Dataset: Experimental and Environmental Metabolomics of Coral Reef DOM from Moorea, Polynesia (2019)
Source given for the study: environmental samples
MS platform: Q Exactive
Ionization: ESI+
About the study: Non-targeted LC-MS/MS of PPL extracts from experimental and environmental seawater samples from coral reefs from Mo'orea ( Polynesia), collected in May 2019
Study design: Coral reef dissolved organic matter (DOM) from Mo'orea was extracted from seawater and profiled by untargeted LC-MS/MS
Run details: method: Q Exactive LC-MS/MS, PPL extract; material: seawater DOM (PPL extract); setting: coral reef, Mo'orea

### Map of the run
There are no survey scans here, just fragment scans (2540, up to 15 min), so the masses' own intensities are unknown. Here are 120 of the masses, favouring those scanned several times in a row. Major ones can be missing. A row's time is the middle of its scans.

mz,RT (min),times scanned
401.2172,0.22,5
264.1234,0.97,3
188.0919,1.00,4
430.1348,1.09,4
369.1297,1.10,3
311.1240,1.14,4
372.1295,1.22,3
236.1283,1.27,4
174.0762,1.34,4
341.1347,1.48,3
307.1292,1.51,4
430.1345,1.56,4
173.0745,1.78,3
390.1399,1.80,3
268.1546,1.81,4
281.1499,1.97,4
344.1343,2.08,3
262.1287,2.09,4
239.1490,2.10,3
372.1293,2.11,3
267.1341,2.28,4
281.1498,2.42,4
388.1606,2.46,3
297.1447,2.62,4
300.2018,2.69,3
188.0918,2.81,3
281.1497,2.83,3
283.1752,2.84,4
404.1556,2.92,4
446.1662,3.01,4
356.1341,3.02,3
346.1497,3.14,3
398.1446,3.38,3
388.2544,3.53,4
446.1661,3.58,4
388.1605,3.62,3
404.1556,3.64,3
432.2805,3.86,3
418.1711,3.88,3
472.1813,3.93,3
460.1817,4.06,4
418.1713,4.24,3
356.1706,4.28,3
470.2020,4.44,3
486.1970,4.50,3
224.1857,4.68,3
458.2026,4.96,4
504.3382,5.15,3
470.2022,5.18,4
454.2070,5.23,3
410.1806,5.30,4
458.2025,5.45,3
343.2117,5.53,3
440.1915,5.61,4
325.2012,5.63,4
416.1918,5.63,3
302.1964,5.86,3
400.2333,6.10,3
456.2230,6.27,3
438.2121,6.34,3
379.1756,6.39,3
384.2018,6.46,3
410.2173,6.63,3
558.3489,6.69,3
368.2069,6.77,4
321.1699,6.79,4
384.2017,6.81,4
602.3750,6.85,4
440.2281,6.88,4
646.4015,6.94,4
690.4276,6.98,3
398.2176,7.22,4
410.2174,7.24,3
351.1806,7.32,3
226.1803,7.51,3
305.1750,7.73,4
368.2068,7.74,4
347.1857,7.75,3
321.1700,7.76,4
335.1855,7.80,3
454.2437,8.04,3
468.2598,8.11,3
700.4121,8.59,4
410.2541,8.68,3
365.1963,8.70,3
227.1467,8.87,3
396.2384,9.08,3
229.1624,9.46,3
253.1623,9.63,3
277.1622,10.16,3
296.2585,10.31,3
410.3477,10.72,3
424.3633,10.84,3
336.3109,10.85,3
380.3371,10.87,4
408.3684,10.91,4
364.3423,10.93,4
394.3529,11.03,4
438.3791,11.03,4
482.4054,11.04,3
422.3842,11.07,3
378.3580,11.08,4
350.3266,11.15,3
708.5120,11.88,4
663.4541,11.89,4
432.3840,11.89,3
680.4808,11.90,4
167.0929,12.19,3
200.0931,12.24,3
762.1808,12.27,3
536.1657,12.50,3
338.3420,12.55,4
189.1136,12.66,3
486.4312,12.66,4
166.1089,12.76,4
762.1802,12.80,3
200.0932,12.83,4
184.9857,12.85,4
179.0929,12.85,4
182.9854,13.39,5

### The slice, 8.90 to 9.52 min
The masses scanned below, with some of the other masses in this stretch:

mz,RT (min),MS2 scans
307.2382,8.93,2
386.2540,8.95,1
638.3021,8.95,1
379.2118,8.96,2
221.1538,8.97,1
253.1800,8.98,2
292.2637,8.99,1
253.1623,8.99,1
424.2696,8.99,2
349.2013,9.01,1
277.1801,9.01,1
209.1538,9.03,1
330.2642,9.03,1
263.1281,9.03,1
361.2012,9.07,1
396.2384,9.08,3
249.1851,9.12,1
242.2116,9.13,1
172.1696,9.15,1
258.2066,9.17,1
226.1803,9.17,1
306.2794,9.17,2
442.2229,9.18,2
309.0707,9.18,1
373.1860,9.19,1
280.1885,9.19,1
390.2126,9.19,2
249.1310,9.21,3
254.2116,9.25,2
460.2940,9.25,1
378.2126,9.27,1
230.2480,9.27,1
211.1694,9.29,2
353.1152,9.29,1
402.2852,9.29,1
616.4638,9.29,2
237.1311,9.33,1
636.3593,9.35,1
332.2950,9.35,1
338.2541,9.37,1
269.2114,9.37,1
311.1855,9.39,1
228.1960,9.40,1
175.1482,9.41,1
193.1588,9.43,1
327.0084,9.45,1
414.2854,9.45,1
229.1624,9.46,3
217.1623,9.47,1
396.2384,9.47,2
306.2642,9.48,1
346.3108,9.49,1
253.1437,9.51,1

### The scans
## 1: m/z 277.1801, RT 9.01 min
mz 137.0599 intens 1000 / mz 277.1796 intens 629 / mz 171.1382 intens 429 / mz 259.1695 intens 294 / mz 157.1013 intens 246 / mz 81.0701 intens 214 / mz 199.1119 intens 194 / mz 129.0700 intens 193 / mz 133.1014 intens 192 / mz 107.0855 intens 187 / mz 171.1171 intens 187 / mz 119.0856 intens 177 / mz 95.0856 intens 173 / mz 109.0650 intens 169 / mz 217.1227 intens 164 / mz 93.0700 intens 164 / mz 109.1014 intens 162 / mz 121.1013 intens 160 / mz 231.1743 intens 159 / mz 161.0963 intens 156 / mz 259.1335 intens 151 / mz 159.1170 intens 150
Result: The ion is C17H25O3+.
Fragment ions:
m/z 81.0701 C6H9+
m/z 93.0700 C7H9+
m/z 95.0856 C7H11+
m/z 107.0855 C8H11+
m/z 109.0650 C7H9O+
m/z 109.1014 C8H13+
m/z 119.0856 C9H11+
m/z 121.1013 C9H13+
m/z 129.0700 C10H9+
m/z 133.1014 C10H13+
m/z 137.0599 C8H9O2+
m/z 157.1013 C12H13+
m/z 159.1170 C12H15+
m/z 161.0963 C11H13O+
m/z 171.1171 C13H15+
m/z 171.1382 C10H19O2+
m/z 199.1119 C14H15O+
m/z 217.1227 C14H17O2+
m/z 231.1743 C16H23O+
m/z 259.1695 C17H23O2+
m/z 277.1796 C17H25O3+ (precursor)

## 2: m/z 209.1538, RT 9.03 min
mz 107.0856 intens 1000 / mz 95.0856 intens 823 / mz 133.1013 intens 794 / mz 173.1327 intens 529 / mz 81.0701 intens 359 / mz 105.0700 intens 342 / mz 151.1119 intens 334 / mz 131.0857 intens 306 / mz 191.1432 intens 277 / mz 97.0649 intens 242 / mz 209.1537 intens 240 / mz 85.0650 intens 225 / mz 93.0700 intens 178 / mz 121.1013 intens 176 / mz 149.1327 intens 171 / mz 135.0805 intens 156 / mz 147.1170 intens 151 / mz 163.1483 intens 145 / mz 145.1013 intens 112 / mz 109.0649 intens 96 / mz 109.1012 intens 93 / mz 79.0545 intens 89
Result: The ion is C13H21O2+.
Fragment ions:
m/z 79.0545 C6H7+
m/z 81.0701 C6H9+
m/z 85.0650 C5H9O+
m/z 93.0700 C7H9+
m/z 95.0856 C7H11+
m/z 97.0649 C6H9O+
m/z 105.0700 C8H9+
m/z 107.0856 C8H11+
m/z 109.0649 C7H9O+
m/z 109.1012 C8H13+
m/z 121.1013 C9H13+
m/z 131.0857 C10H11+
m/z 133.1013 C10H13+
m/z 135.0805 C9H11O+
m/z 145.1013 C11H13+
m/z 147.1170 C11H15+
m/z 149.1327 C11H17+
m/z 151.1119 C10H15O+
m/z 163.1483 C12H19+
m/z 173.1327 C13H17+
m/z 191.1432 C13H19O+
m/z 209.1537 C13H21O2+ (precursor)

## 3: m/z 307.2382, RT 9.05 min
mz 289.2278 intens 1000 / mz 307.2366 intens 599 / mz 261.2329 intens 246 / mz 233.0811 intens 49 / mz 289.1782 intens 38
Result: Likely formula C18H30N2O2 ([M+H]+, ion C18H31N2O2+).
Fragment ions:
m/z 261.2329 C17H29N2+
m/z 289.2278 C18H29N2O+
m/z 307.2366 C18H31N2O2+ (precursor)

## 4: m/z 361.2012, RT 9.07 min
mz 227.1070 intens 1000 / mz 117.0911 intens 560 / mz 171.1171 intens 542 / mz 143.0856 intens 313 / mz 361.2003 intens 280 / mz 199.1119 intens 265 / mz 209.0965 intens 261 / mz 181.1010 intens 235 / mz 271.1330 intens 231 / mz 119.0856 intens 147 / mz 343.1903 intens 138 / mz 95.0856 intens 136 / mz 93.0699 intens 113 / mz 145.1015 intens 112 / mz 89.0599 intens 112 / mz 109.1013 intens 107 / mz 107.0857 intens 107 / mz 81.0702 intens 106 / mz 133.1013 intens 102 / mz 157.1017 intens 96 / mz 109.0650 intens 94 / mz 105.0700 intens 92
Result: The ion is C21H29O5+.
Fragment ions:
m/z 81.0702 C6H9+
m/z 93.0699 C7H9+
m/z 95.0856 C7H11+
m/z 105.0700 C8H9+
m/z 107.0857 C8H11+
m/z 109.0650 C7H9O+
m/z 109.1013 C8H13+
m/z 117.0911 C6H13O2+
m/z 119.0856 C9H11+
m/z 133.1013 C10H13+
m/z 143.0856 C11H11+
m/z 145.1015 C11H13+
m/z 157.1017 C12H13+
m/z 171.1171 C13H15+
m/z 181.1010 C14H13+
m/z 199.1119 C14H15O+
m/z 227.1070 C15H15O2+
m/z 271.1330 C17H19O3+
m/z 343.1903 C21H27O4+
m/z 361.2003 C21H29O5+ (precursor)

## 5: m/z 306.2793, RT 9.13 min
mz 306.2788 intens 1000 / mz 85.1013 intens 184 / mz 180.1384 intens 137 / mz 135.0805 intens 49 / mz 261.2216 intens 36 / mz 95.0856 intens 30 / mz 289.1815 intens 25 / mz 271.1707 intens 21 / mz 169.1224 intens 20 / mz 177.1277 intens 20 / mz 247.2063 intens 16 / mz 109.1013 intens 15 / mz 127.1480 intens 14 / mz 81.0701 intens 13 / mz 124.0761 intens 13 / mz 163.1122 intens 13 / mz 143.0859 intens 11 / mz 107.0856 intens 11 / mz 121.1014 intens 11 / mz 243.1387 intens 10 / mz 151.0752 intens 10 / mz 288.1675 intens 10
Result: The ion is C20H36NO+.
Fragment ions:
m/z 81.0701 C6H9+
m/z 85.1013 C6H13+
m/z 95.0856 C7H11+
m/z 107.0856 C8H11+
m/z 109.1013 C8H13+
m/z 121.1014 C9H13+
m/z 124.0761 C7H10NO+
m/z 127.1480 C9H19+
m/z 135.0805 C9H11O+
m/z 143.0859 C11H11+
m/z 163.1122 C11H15O+
m/z 177.1277 C12H17O+
m/z 180.1384 C11H18NO+
m/z 247.2063 C17H27O+
m/z 261.2216 C18H29O+
m/z 306.2788 C20H36NO+ (precursor)

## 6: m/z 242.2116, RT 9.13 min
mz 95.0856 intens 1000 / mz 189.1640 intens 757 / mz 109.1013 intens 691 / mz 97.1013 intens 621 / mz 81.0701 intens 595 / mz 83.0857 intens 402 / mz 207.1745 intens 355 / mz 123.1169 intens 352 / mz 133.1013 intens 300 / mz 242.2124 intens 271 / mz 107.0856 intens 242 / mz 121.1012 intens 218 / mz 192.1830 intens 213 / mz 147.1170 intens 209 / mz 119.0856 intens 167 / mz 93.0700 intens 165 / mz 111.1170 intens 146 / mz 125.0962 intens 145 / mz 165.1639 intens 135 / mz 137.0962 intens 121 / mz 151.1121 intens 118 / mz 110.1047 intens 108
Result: The ion is C14H28NO2+.
Fragment ions:
m/z 81.0701 C6H9+
m/z 83.0857 C6H11+
m/z 93.0700 C7H9+
m/z 95.0856 C7H11+
m/z 97.1013 C7H13+
m/z 107.0856 C8H11+
m/z 109.1013 C8H13+
m/z 111.1170 C8H15+
m/z 119.0856 C9H11+
m/z 121.1012 C9H13+
m/z 123.1169 C9H15+
m/z 125.0962 C8H13O+
m/z 133.1013 C10H13+
m/z 147.1170 C11H15+
m/z 165.1639 C12H21+
m/z 189.1640 C14H21+
m/z 207.1745 C14H23O+
m/z 242.2124 C14H28NO2+ (precursor)

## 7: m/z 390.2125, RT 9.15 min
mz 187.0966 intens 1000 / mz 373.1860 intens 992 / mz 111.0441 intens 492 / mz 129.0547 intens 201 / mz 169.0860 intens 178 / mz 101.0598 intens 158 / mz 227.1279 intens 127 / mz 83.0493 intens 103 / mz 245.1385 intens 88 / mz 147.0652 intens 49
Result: The ion is C18H32NO8+. Likely class: Carboxylic acids and derivatives.
Fragment ions:
m/z 83.0493 C5H7O+
m/z 101.0598 C5H9O2+
m/z 111.0441 C6H7O2+
m/z 129.0547 C6H9O3+
m/z 147.0652 C6H11O4+
m/z 169.0860 C9H13O3+
m/z 187.0966 C9H15O4+
m/z 227.1279 C12H19O4+
m/z 245.1385 C12H21O5+
m/z 373.1860 C18H29O8+

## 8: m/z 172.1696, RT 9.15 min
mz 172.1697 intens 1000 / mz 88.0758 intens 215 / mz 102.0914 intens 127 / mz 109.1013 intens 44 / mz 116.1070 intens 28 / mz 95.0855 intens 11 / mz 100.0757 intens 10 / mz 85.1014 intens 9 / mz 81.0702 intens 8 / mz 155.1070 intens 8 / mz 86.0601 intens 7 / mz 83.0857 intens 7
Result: Likely formula C10H21NO ([M+H]+, ion C10H22NO+).
Candidates for C10H21NO [M+H]+, with the chance of each:
Decanamide, CCCCCCCCCC(N)=O: 0.20
something else: 0.80
Fragment ions:
m/z 85.1014 C6H13+
m/z 88.0758 C4H10NO+
m/z 95.0855 C7H11+
m/z 100.0757 C5H10NO+
m/z 102.0914 C5H12NO+
m/z 109.1013 C8H13+
m/z 116.1070 C6H14NO+
m/z 172.1697 C10H22NO+ (precursor)

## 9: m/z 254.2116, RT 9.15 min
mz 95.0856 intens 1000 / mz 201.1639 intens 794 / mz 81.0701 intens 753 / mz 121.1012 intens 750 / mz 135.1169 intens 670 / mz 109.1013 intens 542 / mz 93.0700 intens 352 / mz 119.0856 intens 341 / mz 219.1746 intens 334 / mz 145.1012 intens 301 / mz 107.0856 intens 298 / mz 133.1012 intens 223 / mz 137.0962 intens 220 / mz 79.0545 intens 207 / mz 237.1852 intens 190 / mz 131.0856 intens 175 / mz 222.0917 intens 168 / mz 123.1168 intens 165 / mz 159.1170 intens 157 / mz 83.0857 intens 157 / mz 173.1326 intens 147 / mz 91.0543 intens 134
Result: The ion is C15H28NO2+.
Fragment ions:
m/z 79.0545 C6H7+
m/z 81.0701 C6H9+
m/z 83.0857 C6H11+
m/z 91.0543 C7H7+
m/z 93.0700 C7H9+
m/z 95.0856 C7H11+
m/z 107.0856 C8H11+
m/z 109.1013 C8H13+
m/z 119.0856 C9H11+
m/z 121.1012 C9H13+
m/z 123.1168 C9H15+
m/z 131.0856 C10H11+
m/z 133.1012 C10H13+
m/z 135.1169 C10H15+
m/z 137.0962 C9H13O+
m/z 159.1170 C12H15+
m/z 173.1326 C13H17+
m/z 201.1639 C15H21+
m/z 219.1746 C15H23O+
m/z 237.1852 C15H25O2+

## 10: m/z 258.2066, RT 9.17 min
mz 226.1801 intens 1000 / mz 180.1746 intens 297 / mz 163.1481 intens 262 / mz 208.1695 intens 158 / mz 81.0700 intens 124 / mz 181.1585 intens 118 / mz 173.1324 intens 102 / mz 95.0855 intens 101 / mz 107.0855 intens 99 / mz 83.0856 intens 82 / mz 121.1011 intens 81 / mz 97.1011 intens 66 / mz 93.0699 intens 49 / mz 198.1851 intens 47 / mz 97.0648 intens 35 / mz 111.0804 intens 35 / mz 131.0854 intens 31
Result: The ion is C14H28NO3+. Likely class: Fatty Acyls.
Fragment ions:
m/z 81.0700 C6H9+
m/z 83.0856 C6H11+
m/z 93.0699 C7H9+
m/z 95.0855 C7H11+
m/z 97.1011 C7H13+
m/z 107.0855 C8H11+
m/z 121.1011 C9H13+
m/z 163.1481 C12H19+
m/z 173.1324 C13H17+
m/z 180.1746 C12H22N+
m/z 181.1585 C12H21O+
m/z 198.1851 C12H24NO+
m/z 208.1695 C13H22NO+
m/z 226.1801 C13H24NO2+

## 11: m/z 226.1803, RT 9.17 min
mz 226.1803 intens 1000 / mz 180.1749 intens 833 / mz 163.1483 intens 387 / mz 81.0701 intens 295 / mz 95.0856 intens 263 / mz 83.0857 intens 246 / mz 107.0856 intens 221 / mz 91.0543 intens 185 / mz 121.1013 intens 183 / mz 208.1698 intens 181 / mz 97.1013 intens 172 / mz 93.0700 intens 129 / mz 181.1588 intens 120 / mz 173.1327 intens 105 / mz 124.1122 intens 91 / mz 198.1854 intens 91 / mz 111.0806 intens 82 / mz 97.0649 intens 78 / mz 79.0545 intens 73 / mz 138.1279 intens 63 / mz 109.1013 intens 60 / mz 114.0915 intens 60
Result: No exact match. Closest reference: Brassylic acid, O=C(O)CCCCCCCCCCCC(=O)O ([M+H-H2O]+ 227.1642), shifted by -0.9840 (+HN -O). That gives C13H24NO2+. Probably O replaced by NH (such as acid to amide); the site is not known. The formula is firmer than the structure.
Fragment ions:
m/z 79.0545 C6H7+
m/z 81.0701 C6H9+
m/z 83.0857 C6H11+
m/z 91.0543 C7H7+
m/z 93.0700 C7H9+
m/z 95.0856 C7H11+
m/z 97.0649 C6H9O+
m/z 97.1013 C7H13+
m/z 107.0856 C8H11+
m/z 109.1013 C8H13+
m/z 111.0806 C7H11O+
m/z 114.0915 C6H12NO+
m/z 121.1013 C9H13+
m/z 124.1122 C8H14N+
m/z 138.1279 C9H16N+
m/z 163.1483 C12H19+
m/z 173.1327 C13H17+
m/z 180.1749 C12H22N+
m/z 181.1588 C12H21O+
m/z 208.1698 C13H22NO+
m/z 226.1803 C13H24NO2+ (precursor)

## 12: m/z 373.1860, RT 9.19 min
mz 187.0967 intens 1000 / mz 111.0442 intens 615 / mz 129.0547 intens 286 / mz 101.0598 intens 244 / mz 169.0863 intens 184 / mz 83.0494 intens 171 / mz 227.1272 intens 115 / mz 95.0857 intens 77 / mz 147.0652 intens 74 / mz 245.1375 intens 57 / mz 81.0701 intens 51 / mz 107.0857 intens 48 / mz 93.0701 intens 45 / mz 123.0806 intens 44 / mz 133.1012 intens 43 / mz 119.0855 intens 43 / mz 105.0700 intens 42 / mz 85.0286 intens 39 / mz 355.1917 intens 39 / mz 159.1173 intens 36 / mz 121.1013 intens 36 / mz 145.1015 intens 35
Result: The ion is C18H29O8+.
Fragment ions:
m/z 81.0701 C6H9+
m/z 83.0494 C5H7O+
m/z 93.0701 C7H9+
m/z 95.0857 C7H11+
m/z 101.0598 C5H9O2+
m/z 105.0700 C8H9+
m/z 107.0857 C8H11+
m/z 111.0442 C6H7O2+
m/z 119.0855 C9H11+
m/z 123.0806 C8H11O+
m/z 129.0547 C6H9O3+
m/z 133.1012 C10H13+
m/z 147.0652 C6H11O4+
m/z 169.0863 C9H13O3+
m/z 187.0967 C9H15O4+
m/z 227.1272 C12H19O4+

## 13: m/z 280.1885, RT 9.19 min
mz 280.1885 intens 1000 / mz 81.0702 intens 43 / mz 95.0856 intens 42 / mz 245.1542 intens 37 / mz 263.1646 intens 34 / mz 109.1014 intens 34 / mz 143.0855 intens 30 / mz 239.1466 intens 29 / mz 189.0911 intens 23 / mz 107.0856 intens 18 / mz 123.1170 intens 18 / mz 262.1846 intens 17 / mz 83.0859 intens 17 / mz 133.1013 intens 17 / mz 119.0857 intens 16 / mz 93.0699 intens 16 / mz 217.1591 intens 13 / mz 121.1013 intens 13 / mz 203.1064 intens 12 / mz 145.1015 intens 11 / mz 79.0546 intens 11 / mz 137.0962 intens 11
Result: The ion is C14H27NNaO3+. This ion alone may not settle the call.
Fragment ions:
m/z 79.0546 C6H7+
m/z 81.0702 C6H9+
m/z 83.0859 C6H11+
m/z 93.0699 C7H9+
m/z 95.0856 C7H11+
m/z 107.0856 C8H11+
m/z 109.1014 C8H13+
m/z 119.0857 C9H11+
m/z 121.1013 C9H13+
m/z 123.1170 C9H15+
m/z 133.1013 C10H13+
m/z 137.0962 C9H13O+
m/z 143.0855 C11H11+
m/z 145.1015 C11H13+
m/z 280.1885 C14H27NNaO3+ (precursor)

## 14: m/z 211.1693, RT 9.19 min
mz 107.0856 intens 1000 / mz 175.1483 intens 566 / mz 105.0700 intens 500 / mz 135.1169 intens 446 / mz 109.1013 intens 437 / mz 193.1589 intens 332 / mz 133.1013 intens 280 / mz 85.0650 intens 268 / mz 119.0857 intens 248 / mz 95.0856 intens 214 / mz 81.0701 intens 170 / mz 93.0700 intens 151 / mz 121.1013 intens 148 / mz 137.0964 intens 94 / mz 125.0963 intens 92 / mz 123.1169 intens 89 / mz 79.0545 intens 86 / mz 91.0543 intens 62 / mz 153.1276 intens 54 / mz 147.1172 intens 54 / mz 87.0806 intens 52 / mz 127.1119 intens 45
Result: Likely formula C13H22O2 ([M+H]+, ion C13H23O2+).
Fragment ions:
m/z 79.0545 C6H7+
m/z 81.0701 C6H9+
m/z 85.0650 C5H9O+
m/z 87.0806 C5H11O+
m/z 91.0543 C7H7+
m/z 93.0700 C7H9+
m/z 95.0856 C7H11+
m/z 105.0700 C8H9+
m/z 107.0856 C8H11+
m/z 109.1013 C8H13+
m/z 121.1013 C9H13+
m/z 123.1169 C9H15+
m/z 125.0963 C8H13O+
m/z 127.1119 C8H15O+
m/z 133.1013 C10H13+
m/z 135.1169 C10H15+
m/z 137.0964 C9H13O+
m/z 147.1172 C11H15+
m/z 153.1276 C10H17O+
m/z 175.1483 C13H19+
m/z 193.1589 C13H21O+

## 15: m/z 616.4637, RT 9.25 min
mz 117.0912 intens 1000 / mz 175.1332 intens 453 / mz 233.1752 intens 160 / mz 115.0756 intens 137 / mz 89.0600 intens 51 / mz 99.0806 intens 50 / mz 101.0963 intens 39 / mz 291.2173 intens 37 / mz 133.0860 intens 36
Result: PPG (10), CC(O)COC(C)COC(C)COC(C)COC(C)COC(C)COC(C)COC(C)COC(C)COC(C)CO or a close isomer (C30H62O11, [M+NH4]+).
Candidates for C30H62O11 [M+NH4]+, with the chance of each:
PPG (10), CC(O)COC(C)COC(C)COC(C)COC(C)COC(C)COC(C)COC(C)COC(C)COC(C)CO: 0.48
CC(O)COC(C)COC(C)COC(C)COC(C)COCC(C)OCC(C)OCC(C)OCC(C)OCC(C)O: 0.10
something else: 0.42
Fragment ions:
m/z 89.0600 C4H9O2+
m/z 99.0806 C6H11O+
m/z 115.0756 C6H11O2+
m/z 117.0912 C6H13O2+
m/z 175.1332 C9H19O3+
m/z 233.1752 C12H25O4+

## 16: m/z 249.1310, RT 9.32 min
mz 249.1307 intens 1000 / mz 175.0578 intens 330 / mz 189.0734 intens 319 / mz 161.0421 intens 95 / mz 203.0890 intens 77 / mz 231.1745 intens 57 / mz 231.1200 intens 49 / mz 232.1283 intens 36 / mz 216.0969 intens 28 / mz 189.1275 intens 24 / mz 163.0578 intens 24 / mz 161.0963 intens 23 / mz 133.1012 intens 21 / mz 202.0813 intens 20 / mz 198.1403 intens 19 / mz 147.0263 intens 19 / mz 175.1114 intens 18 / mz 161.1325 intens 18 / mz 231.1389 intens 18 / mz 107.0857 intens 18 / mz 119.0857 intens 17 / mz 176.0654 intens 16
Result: The ion is C15H21OS+.
Fragment ions:
m/z 107.0857 C8H11+
m/z 119.0857 C9H11+
m/z 133.1012 C10H13+
m/z 147.0263 C9H7S+
m/z 161.0421 C10H9S+
m/z 161.0963 C11H13O+
m/z 161.1325 C12H17+
m/z 163.0578 C10H11S+
m/z 175.0578 C11H11S+
m/z 175.1114 C12H15O+
m/z 189.0734 C12H13S+
m/z 189.1275 C13H17O+
m/z 203.0890 C13H15S+
m/z 231.1200 C15H19S+
m/z 232.1283 C15H20S+•
m/z 249.1307 C15H21OS+ (precursor)

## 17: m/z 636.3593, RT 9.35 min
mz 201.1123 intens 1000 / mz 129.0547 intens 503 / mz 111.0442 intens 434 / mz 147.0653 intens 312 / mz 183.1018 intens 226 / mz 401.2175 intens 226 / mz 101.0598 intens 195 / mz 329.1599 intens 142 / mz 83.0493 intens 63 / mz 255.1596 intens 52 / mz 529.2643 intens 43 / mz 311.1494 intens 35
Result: Likely formula C30H50O13 ([M+NH4]+, ion C30H54NO13+).
Candidates for C30H50O13 [M+NH4]+, with the chance of each:
O=C(O)CCCCC(=O)OCCCCOC(=O)CCCCC(=O)OCCCCOC(=O)CCCCC(=O)OCCCCO (in silico): 0.19
something else: 0.81
Fragment ions:
m/z 83.0493 C5H7O+
m/z 101.0598 C5H9O2+
m/z 111.0442 C6H7O2+
m/z 129.0547 C6H9O3+
m/z 147.0653 C6H11O4+
m/z 183.1018 C10H15O3+
m/z 201.1123 C10H17O4+
m/z 255.1596 C14H23O4+
m/z 329.1599 C16H25O7+
m/z 401.2175 C20H33O8+

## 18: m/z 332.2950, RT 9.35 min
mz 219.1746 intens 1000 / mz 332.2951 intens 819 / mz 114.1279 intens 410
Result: The ion is C22H38NO+.
Fragment ions:
m/z 114.1279 C7H16N+
m/z 219.1746 C15H23O+
m/z 332.2951 C22H38NO+ (precursor)

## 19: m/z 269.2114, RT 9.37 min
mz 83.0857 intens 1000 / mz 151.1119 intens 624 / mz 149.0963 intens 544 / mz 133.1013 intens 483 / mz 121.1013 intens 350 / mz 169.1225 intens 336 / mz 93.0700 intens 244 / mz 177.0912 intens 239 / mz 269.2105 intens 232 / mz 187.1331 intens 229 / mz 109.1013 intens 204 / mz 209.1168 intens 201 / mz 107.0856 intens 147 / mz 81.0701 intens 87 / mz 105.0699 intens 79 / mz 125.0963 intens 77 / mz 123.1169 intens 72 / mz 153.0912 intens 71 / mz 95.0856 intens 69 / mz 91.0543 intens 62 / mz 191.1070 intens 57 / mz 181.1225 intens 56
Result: The ion is C16H29O3+.
Fragment ions:
m/z 81.0701 C6H9+
m/z 83.0857 C6H11+
m/z 91.0543 C7H7+
m/z 93.0700 C7H9+
m/z 95.0856 C7H11+
m/z 105.0699 C8H9+
m/z 107.0856 C8H11+
m/z 109.1013 C8H13+
m/z 121.1013 C9H13+
m/z 123.1169 C9H15+
m/z 125.0963 C8H13O+
m/z 133.1013 C10H13+
m/z 151.1119 C10H15O+
m/z 153.0912 C9H13O2+
m/z 169.1225 C10H17O2+
m/z 181.1225 C11H17O2+
m/z 187.1331 C10H19O3+
m/z 269.2105 C16H29O3+ (precursor)

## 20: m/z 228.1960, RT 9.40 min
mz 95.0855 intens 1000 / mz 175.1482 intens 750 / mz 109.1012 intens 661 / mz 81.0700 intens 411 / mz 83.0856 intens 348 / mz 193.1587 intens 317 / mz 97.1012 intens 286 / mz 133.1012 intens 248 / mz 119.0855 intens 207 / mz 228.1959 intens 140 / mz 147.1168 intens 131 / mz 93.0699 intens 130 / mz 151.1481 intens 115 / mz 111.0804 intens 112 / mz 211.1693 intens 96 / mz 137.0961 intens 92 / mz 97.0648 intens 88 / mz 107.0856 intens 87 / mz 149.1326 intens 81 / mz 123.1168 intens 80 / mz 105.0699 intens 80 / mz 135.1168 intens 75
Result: The ion is C13H26NO2+. Likely class: Fatty Acyls.
Fragment ions:
m/z 81.0700 C6H9+
m/z 83.0856 C6H11+
m/z 93.0699 C7H9+
m/z 95.0855 C7H11+
m/z 97.0648 C6H9O+
m/z 97.1012 C7H13+
m/z 105.0699 C8H9+
m/z 107.0856 C8H11+
m/z 109.1012 C8H13+
m/z 111.0804 C7H11O+
m/z 119.0855 C9H11+
m/z 123.1168 C9H15+
m/z 133.1012 C10H13+
m/z 135.1168 C10H15+
m/z 147.1168 C11H15+
m/z 149.1326 C11H17+
m/z 151.1481 C11H19+
m/z 175.1482 C13H19+
m/z 193.1587 C13H21O+
m/z 211.1693 C13H23O2+
m/z 228.1959 C13H26NO2+ (precursor)

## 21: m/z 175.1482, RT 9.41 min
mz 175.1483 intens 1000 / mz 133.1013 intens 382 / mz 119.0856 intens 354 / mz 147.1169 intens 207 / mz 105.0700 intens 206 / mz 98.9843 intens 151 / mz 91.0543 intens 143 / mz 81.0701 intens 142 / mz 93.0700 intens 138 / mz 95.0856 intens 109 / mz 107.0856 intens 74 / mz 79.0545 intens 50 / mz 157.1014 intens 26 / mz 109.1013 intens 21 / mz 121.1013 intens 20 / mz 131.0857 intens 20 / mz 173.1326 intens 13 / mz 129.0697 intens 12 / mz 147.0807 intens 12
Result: The ion is C13H19+. May be an in-source fragment.
Fragment ions:
m/z 79.0545 C6H7+
m/z 81.0701 C6H9+
m/z 91.0543 C7H7+
m/z 93.0700 C7H9+
m/z 95.0856 C7H11+
m/z 105.0700 C8H9+
m/z 107.0856 C8H11+
m/z 109.1013 C8H13+
m/z 119.0856 C9H11+
m/z 121.1013 C9H13+
m/z 131.0857 C10H11+
m/z 133.1013 C10H13+
m/z 147.1169 C11H15+
m/z 175.1483 C13H19+ (precursor)

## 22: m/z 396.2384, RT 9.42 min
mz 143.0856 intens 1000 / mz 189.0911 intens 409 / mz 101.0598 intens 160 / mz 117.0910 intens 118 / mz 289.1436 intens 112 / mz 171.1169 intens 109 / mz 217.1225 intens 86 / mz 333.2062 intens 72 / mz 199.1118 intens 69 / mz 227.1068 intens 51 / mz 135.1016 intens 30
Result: Likely formula C21H30O6 ([M+NH4]+, ion C21H34NO6+).
Fragment ions:
m/z 101.0598 C5H9O2+
m/z 117.0910 C6H13O2+
m/z 143.0856 C11H11+
m/z 171.1169 C13H15+
m/z 189.0911 C12H13O2+
m/z 199.1118 C14H15O+
m/z 217.1225 C14H17O2+
m/z 333.2062 C20H29O4+

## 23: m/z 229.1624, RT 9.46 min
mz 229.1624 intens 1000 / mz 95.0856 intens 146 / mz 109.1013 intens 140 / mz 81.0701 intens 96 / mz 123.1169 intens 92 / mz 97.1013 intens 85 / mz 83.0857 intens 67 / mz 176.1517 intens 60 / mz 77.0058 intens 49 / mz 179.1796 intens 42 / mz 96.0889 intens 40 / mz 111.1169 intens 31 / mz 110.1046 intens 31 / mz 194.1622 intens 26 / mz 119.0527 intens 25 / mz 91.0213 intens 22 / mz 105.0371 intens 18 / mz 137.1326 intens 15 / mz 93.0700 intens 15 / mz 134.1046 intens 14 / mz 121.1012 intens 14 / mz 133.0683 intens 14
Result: Likely formula C13H24OS ([M+H]+, ion C13H25OS+).
Fragment ions:
m/z 77.0058 C2H5OS+
m/z 81.0701 C6H9+
m/z 83.0857 C6H11+
m/z 91.0213 C3H7OS+
m/z 93.0700 C7H9+
m/z 95.0856 C7H11+
m/z 97.1013 C7H13+
m/z 105.0371 C4H9OS+
m/z 109.1013 C8H13+
m/z 111.1169 C8H15+
m/z 119.0527 C5H11OS+
m/z 121.1012 C9H13+
m/z 123.1169 C9H15+
m/z 133.0683 C6H13OS+
m/z 137.1326 C10H17+
m/z 179.1796 C13H23+
m/z 229.1624 C13H25OS+ (precursor)

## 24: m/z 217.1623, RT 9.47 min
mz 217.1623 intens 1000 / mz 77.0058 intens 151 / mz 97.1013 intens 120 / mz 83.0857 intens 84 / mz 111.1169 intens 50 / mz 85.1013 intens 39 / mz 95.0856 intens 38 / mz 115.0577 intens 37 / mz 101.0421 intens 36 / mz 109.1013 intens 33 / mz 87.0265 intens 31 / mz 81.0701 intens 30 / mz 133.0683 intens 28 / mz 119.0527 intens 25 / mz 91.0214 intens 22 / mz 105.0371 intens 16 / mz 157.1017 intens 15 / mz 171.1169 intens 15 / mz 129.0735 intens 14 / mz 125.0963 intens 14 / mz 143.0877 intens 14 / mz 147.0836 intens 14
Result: Likely formula C12H24OS ([M+H]+, ion C12H25OS+).
Fragment ions:
m/z 77.0058 C2H5OS+
m/z 81.0701 C6H9+
m/z 83.0857 C6H11+
m/z 85.1013 C6H13+
m/z 87.0265 C4H7S+
m/z 91.0214 C3H7OS+
m/z 95.0856 C7H11+
m/z 97.1013 C7H13+
m/z 101.0421 C5H9S+
m/z 105.0371 C4H9OS+
m/z 109.1013 C8H13+
m/z 111.1169 C8H15+
m/z 115.0577 C6H11S+
m/z 119.0527 C5H11OS+
m/z 125.0963 C8H13O+
m/z 129.0735 C7H13S+
m/z 133.0683 C6H13OS+
m/z 147.0836 C7H15OS+
m/z 217.1623 C12H25OS+ (precursor)

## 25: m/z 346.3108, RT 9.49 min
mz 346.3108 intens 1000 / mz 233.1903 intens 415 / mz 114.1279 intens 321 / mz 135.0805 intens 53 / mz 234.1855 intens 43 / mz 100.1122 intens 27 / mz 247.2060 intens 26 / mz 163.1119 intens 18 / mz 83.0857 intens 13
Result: Likely formula C23H39NO ([M+H]+, ion C23H40NO+).
Fragment ions:
m/z 100.1122 C6H14N+
m/z 114.1279 C7H16N+
m/z 135.0805 C9H11O+
m/z 163.1119 C11H15O+
m/z 233.1903 C16H25O+
m/z 234.1855 C15H24NO+
m/z 247.2060 C17H27O+
m/z 346.3108 C23H40NO+ (precursor)

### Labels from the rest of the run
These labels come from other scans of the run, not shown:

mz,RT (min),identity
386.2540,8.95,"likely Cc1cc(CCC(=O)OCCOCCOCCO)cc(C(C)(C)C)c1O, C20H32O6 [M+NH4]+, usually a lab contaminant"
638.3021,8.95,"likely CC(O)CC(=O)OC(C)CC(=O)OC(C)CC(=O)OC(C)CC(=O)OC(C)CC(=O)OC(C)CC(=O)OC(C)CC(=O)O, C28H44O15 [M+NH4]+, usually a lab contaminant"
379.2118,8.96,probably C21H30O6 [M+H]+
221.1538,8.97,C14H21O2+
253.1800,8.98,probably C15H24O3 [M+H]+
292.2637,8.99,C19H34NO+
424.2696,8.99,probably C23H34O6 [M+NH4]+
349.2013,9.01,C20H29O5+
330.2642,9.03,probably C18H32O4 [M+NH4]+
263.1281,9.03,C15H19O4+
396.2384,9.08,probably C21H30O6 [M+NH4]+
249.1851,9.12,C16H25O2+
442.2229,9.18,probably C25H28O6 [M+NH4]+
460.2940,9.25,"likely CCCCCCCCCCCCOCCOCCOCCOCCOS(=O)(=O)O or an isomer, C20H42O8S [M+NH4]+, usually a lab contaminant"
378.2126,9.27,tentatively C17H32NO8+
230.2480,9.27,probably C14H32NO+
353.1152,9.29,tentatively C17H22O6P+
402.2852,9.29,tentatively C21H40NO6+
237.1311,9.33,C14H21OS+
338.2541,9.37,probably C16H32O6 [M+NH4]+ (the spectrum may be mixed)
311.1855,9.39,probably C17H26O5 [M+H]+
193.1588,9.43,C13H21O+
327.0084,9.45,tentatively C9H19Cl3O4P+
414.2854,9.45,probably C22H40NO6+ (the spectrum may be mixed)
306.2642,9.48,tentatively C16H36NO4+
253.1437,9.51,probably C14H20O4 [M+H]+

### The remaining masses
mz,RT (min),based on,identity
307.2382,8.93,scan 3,probably C18H30N2O2 [M+H]+
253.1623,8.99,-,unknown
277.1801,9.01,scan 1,C17H25O3+
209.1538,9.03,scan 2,C13H21O2+
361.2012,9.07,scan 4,C21H29O5+
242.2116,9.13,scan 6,C14H28NO2+
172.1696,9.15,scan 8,probably C10H21NO [M+H]+
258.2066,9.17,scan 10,C14H28NO3+
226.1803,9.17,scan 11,C13H24NO2+
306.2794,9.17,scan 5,C20H36NO+
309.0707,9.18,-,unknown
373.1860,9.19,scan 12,C18H29O8+
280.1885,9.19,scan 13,probably C14H27NNaO3+
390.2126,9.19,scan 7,C18H32NO8+
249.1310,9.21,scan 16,C15H21OS+
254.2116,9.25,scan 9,C15H28NO2+
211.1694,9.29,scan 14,probably C13H22O2 [M+H]+
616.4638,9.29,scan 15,"PPG (10) or an isomer, C30H62O11 [M+NH4]+, usually a lab contaminant"
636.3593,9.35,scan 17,probably C30H50O13 [M+NH4]+
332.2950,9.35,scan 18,C22H38NO+
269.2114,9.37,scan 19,C16H29O3+
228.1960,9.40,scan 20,C13H26NO2+
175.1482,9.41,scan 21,C13H19+
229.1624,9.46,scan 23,probably C13H24OS [M+H]+
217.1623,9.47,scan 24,probably C12H24OS [M+H]+
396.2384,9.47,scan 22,probably C21H30O6 [M+NH4]+
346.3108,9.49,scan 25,probably C23H39NO [M+H]+